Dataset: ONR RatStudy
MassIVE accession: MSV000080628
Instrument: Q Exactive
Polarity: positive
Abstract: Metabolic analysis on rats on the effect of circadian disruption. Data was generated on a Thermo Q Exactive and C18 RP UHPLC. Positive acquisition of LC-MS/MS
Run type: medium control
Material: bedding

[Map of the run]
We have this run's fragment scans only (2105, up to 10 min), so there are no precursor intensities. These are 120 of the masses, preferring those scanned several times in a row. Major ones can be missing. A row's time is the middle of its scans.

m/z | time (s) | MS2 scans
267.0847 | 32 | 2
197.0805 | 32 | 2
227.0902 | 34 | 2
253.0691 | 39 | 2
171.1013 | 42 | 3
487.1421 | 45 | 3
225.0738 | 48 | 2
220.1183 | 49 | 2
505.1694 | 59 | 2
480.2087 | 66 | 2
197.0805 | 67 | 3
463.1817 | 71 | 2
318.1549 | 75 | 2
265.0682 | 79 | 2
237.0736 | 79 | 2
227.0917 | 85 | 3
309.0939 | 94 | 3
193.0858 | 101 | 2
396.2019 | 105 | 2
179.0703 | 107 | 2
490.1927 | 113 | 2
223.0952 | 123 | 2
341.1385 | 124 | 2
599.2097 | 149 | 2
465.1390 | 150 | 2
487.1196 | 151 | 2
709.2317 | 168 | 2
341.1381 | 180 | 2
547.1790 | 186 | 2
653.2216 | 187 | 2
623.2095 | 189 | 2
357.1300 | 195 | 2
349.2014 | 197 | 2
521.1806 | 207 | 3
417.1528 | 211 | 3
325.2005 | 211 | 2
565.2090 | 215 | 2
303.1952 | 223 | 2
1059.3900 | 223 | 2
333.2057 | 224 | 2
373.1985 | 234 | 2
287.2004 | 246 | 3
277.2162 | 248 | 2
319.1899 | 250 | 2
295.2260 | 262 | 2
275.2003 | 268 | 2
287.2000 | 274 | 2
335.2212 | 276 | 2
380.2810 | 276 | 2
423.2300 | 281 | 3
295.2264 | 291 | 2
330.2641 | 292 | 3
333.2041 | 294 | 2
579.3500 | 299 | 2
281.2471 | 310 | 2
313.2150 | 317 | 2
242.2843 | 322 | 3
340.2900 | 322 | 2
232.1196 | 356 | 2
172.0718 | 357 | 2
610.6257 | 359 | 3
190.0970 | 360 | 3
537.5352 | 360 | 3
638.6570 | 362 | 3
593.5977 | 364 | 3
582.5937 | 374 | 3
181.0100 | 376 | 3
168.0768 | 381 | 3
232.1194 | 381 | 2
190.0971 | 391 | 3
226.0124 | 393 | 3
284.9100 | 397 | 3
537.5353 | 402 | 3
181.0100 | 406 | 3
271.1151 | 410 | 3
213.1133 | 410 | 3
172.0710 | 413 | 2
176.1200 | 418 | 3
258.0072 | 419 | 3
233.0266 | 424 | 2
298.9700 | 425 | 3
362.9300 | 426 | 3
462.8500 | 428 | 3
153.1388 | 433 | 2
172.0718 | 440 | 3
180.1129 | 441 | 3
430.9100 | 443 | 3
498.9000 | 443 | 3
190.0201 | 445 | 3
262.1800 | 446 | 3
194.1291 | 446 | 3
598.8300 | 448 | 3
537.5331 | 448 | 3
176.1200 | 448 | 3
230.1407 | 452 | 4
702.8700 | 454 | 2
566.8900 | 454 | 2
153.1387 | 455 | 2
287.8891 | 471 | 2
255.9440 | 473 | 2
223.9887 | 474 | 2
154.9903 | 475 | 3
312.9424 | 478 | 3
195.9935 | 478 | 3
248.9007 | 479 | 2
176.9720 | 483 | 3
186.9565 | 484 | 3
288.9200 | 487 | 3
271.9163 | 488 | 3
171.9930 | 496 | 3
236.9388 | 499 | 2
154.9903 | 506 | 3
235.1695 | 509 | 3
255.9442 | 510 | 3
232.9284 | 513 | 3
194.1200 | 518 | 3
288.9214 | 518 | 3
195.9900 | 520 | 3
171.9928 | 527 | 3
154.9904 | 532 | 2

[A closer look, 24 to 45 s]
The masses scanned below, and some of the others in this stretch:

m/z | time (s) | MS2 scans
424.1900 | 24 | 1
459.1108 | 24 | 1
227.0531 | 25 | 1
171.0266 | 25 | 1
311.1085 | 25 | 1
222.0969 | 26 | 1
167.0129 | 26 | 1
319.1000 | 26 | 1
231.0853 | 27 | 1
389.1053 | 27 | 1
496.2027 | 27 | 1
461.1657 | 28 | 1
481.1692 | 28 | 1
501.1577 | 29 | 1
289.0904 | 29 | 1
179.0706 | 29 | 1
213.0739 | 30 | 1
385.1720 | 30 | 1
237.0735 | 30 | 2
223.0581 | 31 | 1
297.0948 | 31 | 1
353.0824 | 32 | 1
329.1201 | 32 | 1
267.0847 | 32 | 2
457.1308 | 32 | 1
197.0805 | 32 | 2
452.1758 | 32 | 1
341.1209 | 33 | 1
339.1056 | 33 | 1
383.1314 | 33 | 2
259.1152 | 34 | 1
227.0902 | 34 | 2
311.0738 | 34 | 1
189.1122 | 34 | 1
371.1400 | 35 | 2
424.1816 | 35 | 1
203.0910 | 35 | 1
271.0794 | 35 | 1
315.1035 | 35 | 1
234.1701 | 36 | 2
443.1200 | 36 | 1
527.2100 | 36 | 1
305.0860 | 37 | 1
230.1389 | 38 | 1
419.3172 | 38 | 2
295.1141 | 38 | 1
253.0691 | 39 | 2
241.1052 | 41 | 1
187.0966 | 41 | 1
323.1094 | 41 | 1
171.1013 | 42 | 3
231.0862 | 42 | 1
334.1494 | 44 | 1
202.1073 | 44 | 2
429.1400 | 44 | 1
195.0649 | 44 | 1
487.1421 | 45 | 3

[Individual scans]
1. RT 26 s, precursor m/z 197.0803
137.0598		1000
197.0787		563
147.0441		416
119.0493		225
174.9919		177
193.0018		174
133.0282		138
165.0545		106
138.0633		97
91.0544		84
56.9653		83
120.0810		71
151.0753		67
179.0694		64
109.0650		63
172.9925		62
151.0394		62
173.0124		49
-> Neutral losses: CH4O to 165.0545, C2H4O2 to 137.0598. Tentative formulas, best first: C10H13O4+ 0.85. Top candidate: [M+H]+ of C10H12O4. Assuming C10H13O4+: fragment formulas: 179.0694 C10H11O3+, 165.0545 C9H9O3+, 151.0753 C9H11O2+, 151.0394 C8H7O3+, 147.0441 C9H7O2+, 137.0598 C8H9O2+, 133.0282 C8H5O2+, 119.0493 C8H7O+, 109.0650 C7H9O+, 91.0544 C7H7+. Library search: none.

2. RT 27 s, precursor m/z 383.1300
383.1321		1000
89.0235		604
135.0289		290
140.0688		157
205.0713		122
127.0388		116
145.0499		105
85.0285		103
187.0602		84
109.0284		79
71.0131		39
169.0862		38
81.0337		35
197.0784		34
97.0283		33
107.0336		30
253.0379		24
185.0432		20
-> Fragments with one fitting formula: 89.0235 C3H5O3+, 85.0285 C4H5O2+, 71.0131 C3H3O2+. No formula scored well. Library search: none.

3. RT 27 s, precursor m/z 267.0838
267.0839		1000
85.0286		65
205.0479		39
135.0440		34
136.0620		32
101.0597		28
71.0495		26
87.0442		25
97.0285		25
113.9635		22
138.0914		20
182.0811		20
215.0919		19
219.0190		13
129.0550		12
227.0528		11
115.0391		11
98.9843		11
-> Best ion formula, uncertain: C11H16NaO6+.
Peaks: m/z 71.0495 C4H7O+ | m/z 85.0286 C4H5O2+ | m/z 87.0442 C4H7O2+ | m/z 97.0285 C5H5O2+ | m/z 101.0597 C5H9O2+ | m/z 115.0391 C5H7O3+ | m/z 129.0550 C6H9O3+ | m/z 135.0440 C8H7O2+ | m/z 205.0479 C9H10NaO4+ loss of C2H6O2 | m/z 215.0919 C10H15O5+ loss of CHNaO | m/z 227.0528 C8H12NaO6+ loss of C3H4 | m/z 267.0839 C11H16NaO6+ precursor

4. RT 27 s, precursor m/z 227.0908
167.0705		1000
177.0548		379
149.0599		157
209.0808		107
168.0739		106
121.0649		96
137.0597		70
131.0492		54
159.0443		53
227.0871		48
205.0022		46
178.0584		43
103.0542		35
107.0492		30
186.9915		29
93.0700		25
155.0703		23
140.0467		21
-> Composition C11H15O5+; not identified further.
Peaks: m/z 121.0649 C8H9O+ | m/z 131.0492 C9H7O+ | m/z 137.0597 C8H9O2+ loss of C3H6O3 | m/z 149.0599 C9H9O2+ loss of C2H6O3 | m/z 159.0443 C10H7O2+ | m/z 167.0705 C9H11O3+ loss of C2H4O2 | m/z 177.0548 C10H9O3+ | m/z 209.0808 C11H13O4+ loss of H2O

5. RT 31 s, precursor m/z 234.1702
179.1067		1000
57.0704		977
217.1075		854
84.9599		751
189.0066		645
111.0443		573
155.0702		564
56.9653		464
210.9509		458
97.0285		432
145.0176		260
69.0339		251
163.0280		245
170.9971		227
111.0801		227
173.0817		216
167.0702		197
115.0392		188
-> Best ion formula, uncertain: C11H24NO4+. A better scan would help confirm this. Some main peaks are unassigned, so the spectrum may be mixed.

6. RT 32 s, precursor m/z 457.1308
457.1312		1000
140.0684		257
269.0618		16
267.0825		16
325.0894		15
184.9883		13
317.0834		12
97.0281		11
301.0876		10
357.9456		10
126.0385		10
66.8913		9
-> Likely formula C18H26O12 ([M+Na]+, ion C18H26NaO12+).

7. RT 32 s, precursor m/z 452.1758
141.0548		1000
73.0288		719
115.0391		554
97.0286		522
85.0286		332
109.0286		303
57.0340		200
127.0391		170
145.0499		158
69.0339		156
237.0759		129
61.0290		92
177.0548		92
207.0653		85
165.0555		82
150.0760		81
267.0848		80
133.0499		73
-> Elutes with scan 6, and the two masses fit one molecule, C18H26O12, as [M+Na]+ there and [M+NH4]+ here. So this ion is probably C18H30NO12+.
Peaks: m/z 57.0340 C3H5O+ | m/z 61.0290 C2H5O2+ | m/z 69.0339 C4H5O+ | m/z 73.0288 C3H5O2+ | m/z 85.0286 C4H5O2+ | m/z 97.0286 C5H5O2+ | m/z 109.0286 C6H5O2+ | m/z 115.0391 C5H7O3+ | m/z 127.0391 C6H7O3+ | m/z 133.0499 C5H9O4+ | m/z 141.0548 C7H9O3+ | m/z 145.0499 C6H9O4+ | m/z 150.0760 C5H12NO4+ | m/z 165.0555 C9H9O3+ | m/z 177.0548 C10H9O3+ | m/z 207.0653 C11H11O4+ | m/z 237.0759 C12H13O5+

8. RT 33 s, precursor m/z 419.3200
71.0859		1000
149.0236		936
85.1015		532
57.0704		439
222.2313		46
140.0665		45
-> Fragments with one fitting formula: 85.1015 C6H13+, 71.0859 C5H11+, 57.0704 C4H9+. Tentative formulas, best first: C23H47O4S+ 0.16. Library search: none.

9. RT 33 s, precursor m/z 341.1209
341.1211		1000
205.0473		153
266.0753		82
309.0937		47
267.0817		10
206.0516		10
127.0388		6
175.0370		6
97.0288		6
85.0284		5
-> Likely formula C14H22O8 ([M+Na]+, ion C14H22NaO8+).
Peaks: m/z 205.0473 C9H10NaO4+ | m/z 266.0753 C11H15NaO6+• | m/z 309.0937 C13H18NaO7+ loss of CH4O | m/z 341.1211 C14H22NaO8+ precursor

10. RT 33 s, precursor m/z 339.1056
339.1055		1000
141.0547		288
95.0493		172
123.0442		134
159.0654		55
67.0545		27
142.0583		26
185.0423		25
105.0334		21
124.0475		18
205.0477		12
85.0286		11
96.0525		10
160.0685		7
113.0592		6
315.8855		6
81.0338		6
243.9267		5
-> Tentatively 2-Hydroxy-4-(2-hydroxyethyl)phenyl-beta-D-glucopyranoside, OCCc1ccc(OC2OC(CO)C(O)C(O)C2O)c(O)c1 or a related isomer (C14H20O8, [M+Na]+). This ion alone may not settle the call.
Peaks: m/z 67.0545 C5H7+ | m/z 95.0493 C6H7O+ | m/z 105.0334 C7H5O+ | m/z 123.0442 C7H7O2+ | m/z 141.0547 C7H9O3+ | m/z 159.0654 C7H11O4+ | m/z 185.0423 C6H10NaO5+ | m/z 205.0477 C9H10NaO4+ | m/z 339.1055 C14H20NaO8+ precursor

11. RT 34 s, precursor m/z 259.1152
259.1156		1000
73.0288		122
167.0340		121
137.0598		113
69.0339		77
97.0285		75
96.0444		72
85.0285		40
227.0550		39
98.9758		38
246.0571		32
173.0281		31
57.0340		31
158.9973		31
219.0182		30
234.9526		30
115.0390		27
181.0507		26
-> Fragments with one fitting formula: 73.0288 C3H5O2+, 69.0339 C4H5O+, 57.0340 C3H5O+. No formula scored well. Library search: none.

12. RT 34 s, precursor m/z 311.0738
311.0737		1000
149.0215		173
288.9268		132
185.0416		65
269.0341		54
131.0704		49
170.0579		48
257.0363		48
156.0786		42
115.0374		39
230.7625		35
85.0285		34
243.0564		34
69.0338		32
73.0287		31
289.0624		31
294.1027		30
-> Likely formula C12H16O8 ([M+Na]+, ion C12H16NaO8+).
Peaks: m/z 69.0338 C4H5O+ | m/z 73.0287 C3H5O2+ | m/z 85.0285 C4H5O2+ | m/z 115.0374 C3H8NaO3+ | m/z 131.0704 C6H11O3+ | m/z 149.0215 C6H6NaO3+ | m/z 170.0579 C8H10O4+• | m/z 185.0416 C6H10NaO5+ | m/z 311.0737 C12H16NaO8+ precursor

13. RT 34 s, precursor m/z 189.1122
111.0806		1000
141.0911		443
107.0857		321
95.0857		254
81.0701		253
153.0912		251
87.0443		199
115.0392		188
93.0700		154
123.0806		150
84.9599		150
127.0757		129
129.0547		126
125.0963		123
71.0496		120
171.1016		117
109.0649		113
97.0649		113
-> Composition C9H17O4+; not identified further.
Peaks: m/z 71.0496 C4H7O+ | m/z 81.0701 C6H9+ | m/z 87.0443 C4H7O2+ | m/z 93.0700 C7H9+ | m/z 95.0857 C7H11+ loss of C2H6O4 | m/z 97.0649 C6H9O+ loss of C3H8O3 | m/z 107.0857 C8H11+ | m/z 109.0649 C7H9O+ | m/z 111.0806 C7H11O+ loss of C2H6O3 | m/z 115.0392 C5H7O3+ loss of C4H10O | m/z 123.0806 C8H11O+ | m/z 125.0963 C8H13O+ loss of CH2O2 + H2O | m/z 127.0757 C7H11O2+ loss of C2H6O2 | m/z 129.0547 C6H9O3+ loss of C3H8O | m/z 141.0911 C8H13O2+ loss of CH4O2 | m/z 153.0912 C9H13O2+ loss of 2 H2O | m/z 171.1016 C9H15O3+ loss of H2O

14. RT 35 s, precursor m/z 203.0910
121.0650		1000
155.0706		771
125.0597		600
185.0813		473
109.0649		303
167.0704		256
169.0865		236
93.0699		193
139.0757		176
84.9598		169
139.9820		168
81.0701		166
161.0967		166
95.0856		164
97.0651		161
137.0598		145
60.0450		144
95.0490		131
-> Likely formula C9H14O5 ([M+H]+, ion C9H15O5+).
Peaks: m/z 81.0701 C6H9+ | m/z 93.0699 C7H9+ | m/z 95.0490 C6H7O+ | m/z 95.0856 C7H11+ | m/z 97.0651 C6H9O+ | m/z 109.0649 C7H9O+ loss of C2H6O4 | m/z 121.0650 C8H9O+ | m/z 125.0597 C7H9O2+ loss of C2H6O3 | m/z 137.0598 C8H9O2+ | m/z 139.0757 C8H11O2+ loss of CH2O2 + H2O | m/z 155.0706 C8H11O3+ loss of CH4O2 | m/z 167.0704 C9H11O3+ loss of 2 H2O | m/z 185.0813 C9H13O4+ loss of H2O

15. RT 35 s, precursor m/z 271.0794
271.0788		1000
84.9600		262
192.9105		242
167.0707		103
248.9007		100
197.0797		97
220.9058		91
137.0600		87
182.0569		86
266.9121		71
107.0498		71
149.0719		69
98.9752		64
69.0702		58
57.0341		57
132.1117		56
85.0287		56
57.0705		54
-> Best ion formula, uncertain: C10H16NaO7+. This ion alone may not settle the call.

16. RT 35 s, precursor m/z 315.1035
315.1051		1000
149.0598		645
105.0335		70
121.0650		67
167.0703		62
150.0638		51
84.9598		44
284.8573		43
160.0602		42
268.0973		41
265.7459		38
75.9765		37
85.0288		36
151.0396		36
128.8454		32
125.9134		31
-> Best ion formula, uncertain: C12H28OPS3+. The call may need more than this one scan.

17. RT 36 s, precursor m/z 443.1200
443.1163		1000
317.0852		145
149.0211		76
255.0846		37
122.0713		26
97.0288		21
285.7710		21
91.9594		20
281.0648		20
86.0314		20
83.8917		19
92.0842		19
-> Fragments with one fitting formula: 97.0288 C5H5O2+. Tentative formulas, best first: C20H19N4O8+ 0.09. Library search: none.

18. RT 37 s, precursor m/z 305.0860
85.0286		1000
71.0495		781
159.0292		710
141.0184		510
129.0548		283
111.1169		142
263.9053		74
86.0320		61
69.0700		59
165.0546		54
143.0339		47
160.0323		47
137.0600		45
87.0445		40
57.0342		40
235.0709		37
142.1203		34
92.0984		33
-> Likely formula C12H16O9 ([M+H]+, ion C12H17O9+).
Peaks: m/z 69.0700 C5H9+ | m/z 71.0495 C4H7O+ | m/z 85.0286 C4H5O2+ | m/z 111.1169 C8H15+ | m/z 129.0548 C6H9O3+ | m/z 137.0600 C8H9O2+ | m/z 141.0184 C6H5O4+ | m/z 143.0339 C6H7O4+ | m/z 159.0292 C6H7O5+ | m/z 165.0546 C9H9O3+

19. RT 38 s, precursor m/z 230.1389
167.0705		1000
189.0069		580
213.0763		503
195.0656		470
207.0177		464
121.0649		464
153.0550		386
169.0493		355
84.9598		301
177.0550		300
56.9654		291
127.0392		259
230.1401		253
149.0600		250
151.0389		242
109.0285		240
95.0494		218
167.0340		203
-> Likely formula C11H16O4 ([M+NH4]+, ion C11H20NO4+). Some main peaks are unassigned, so the spectrum may be mixed.

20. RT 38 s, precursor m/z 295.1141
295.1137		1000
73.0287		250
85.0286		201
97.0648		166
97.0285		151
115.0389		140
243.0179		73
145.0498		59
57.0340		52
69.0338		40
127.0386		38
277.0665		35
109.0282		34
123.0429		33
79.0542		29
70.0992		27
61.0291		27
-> Fragments with one fitting formula: 115.0389 C5H7O3+, 85.0286 C4H5O2+, 79.0542 C6H7+, 73.0287 C3H5O2+, 69.0338 C4H5O+, 61.0291 C2H5O2+, 57.0340 C3H5O+. No formula scored well. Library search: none.

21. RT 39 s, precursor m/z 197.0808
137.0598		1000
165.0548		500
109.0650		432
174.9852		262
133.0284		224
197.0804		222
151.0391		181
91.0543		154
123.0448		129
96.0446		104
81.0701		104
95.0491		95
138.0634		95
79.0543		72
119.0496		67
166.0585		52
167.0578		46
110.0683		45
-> Composition C10H13O4+; not identified further.
Peaks: m/z 79.0543 C6H7+ | m/z 81.0701 C6H9+ | m/z 91.0543 C7H7+ | m/z 95.0491 C6H7O+ | m/z 109.0650 C7H9O+ loss of C3H4O3 | m/z 119.0496 C8H7O+ loss of C2H6O3 | m/z 123.0448 C7H7O2+ loss of C3H6O2 | m/z 133.0284 C8H5O2+ | m/z 137.0598 C8H9O2+ loss of C2H4O2 | m/z 151.0391 C8H7O3+ loss of C2H6O | m/z 165.0548 C9H9O3+ loss of CH4O | m/z 197.0804 C10H13O4+ precursor

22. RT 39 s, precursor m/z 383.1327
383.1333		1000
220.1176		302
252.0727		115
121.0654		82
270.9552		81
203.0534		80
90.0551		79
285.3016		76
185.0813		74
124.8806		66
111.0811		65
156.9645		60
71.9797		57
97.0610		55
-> Fragments with one fitting formula: 121.0654 C8H9O+, 111.0811 C7H11O+, 90.0551 C3H8NO2+. No formula scored well. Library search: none.

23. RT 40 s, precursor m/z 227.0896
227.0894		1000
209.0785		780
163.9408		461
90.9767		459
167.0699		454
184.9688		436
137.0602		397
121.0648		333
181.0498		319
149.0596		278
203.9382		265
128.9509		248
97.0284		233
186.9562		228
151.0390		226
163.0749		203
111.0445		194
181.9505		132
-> Best ion formula, uncertain: C9H16NaO5+. The call may need more than this one scan.

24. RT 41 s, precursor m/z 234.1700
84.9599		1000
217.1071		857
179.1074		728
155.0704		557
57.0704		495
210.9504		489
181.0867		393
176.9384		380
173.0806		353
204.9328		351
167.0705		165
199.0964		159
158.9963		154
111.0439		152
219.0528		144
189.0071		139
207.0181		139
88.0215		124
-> Best ion formula, uncertain: C11H24NO4+. Some main peaks are unassigned, so the spectrum may be mixed.

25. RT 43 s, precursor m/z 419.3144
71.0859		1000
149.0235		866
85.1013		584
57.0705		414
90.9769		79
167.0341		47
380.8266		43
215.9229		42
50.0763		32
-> Likely formula C26H42O4 ([M+H]+, ion C26H43O4+). Likely class: Benzene and substituted derivatives.
Peaks: m/z 57.0705 C4H9+ | m/z 71.0859 C5H11+ | m/z 85.1013 C6H13+ | m/z 149.0235 C8H5O3+ | m/z 167.0341 C8H7O4+

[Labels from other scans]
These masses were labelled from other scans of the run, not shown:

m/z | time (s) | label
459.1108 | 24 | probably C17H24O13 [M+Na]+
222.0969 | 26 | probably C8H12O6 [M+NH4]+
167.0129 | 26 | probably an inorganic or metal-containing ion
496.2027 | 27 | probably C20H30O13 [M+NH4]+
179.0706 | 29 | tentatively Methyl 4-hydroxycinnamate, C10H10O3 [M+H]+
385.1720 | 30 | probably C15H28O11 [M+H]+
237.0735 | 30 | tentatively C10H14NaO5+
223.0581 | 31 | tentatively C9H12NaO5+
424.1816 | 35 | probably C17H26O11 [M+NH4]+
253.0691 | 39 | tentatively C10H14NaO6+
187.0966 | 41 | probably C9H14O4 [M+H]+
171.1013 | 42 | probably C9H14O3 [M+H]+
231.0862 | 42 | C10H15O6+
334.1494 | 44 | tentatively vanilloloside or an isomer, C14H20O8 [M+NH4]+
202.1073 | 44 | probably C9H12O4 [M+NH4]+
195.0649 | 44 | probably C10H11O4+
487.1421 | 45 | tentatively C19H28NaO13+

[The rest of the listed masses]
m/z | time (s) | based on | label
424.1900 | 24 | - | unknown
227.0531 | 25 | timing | probably [M+Na]+ of the molecule that gives 222.0969 (C8H12O6)
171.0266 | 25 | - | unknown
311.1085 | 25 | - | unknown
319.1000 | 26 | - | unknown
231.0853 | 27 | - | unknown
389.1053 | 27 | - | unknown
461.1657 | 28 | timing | probably [M+H-H2O]+ of the molecule that gives 496.2027 (C20H30O13)
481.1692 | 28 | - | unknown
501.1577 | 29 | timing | probably [M+Na]+ of the molecule that gives 496.2027 (C20H30O13)
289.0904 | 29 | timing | probably [M+H]+ of the molecule that gives 311.0738 (C12H16O8)
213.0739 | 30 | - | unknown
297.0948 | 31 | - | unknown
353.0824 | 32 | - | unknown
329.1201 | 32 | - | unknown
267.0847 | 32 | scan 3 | tentatively C11H16NaO6+
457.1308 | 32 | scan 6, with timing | probably [M+Na]+ of the molecule that gives 452.1758 (C18H26O12)
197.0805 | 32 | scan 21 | C10H13O4+
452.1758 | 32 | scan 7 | probably C18H26O12 [M+NH4]+
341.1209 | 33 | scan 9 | probably C14H22O8 [M+Na]+
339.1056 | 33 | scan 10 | tentatively 2-Hydroxy-4-(2-hydroxyethyl)phenyl-beta-D-glucopyranoside or an isomer, C14H20O8 [M+Na]+
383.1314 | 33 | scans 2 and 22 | unknown
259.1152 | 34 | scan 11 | unknown
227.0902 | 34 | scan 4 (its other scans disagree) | C11H15O5+
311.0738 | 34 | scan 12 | probably C12H16O8 [M+Na]+
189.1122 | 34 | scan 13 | C9H17O4+
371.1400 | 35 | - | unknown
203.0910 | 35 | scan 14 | probably C9H14O5 [M+H]+
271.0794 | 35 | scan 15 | tentatively C10H16NaO7+
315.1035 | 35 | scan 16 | tentatively C12H28OPS3+
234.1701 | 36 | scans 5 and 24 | tentatively C11H24NO4+ (the spectrum may be mixed)
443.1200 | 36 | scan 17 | unknown
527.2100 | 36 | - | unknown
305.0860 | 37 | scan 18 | probably C12H16O9 [M+H]+
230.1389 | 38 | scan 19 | probably C11H16O4 [M+NH4]+ (the spectrum may be mixed)
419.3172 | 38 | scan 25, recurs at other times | probably C26H42O4 [M+H]+ (perhaps background, or a peak's tail)
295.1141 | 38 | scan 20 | unknown
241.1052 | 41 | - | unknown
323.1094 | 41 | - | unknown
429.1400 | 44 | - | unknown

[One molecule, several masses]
- At 26 s, 2 masses probably come from one molecule, C8H12O6: 222.0969 [M+NH4]+ and 227.0531 [M+Na]+.
- At 27 s, 3 masses probably come from one molecule, C20H30O13: 496.2027 [M+NH4]+, 501.1577 [M+Na]+ and 461.1657 [M+H-H2O]+.
- At 32 s, 2 masses probably come from one molecule, C18H26O12: 452.1758 [M+NH4]+ and 457.1308 [M+Na]+.
- At 34 s, 2 masses probably come from one molecule, C12H16O8: 311.0738 [M+Na]+ and 289.0904 [M+H]+.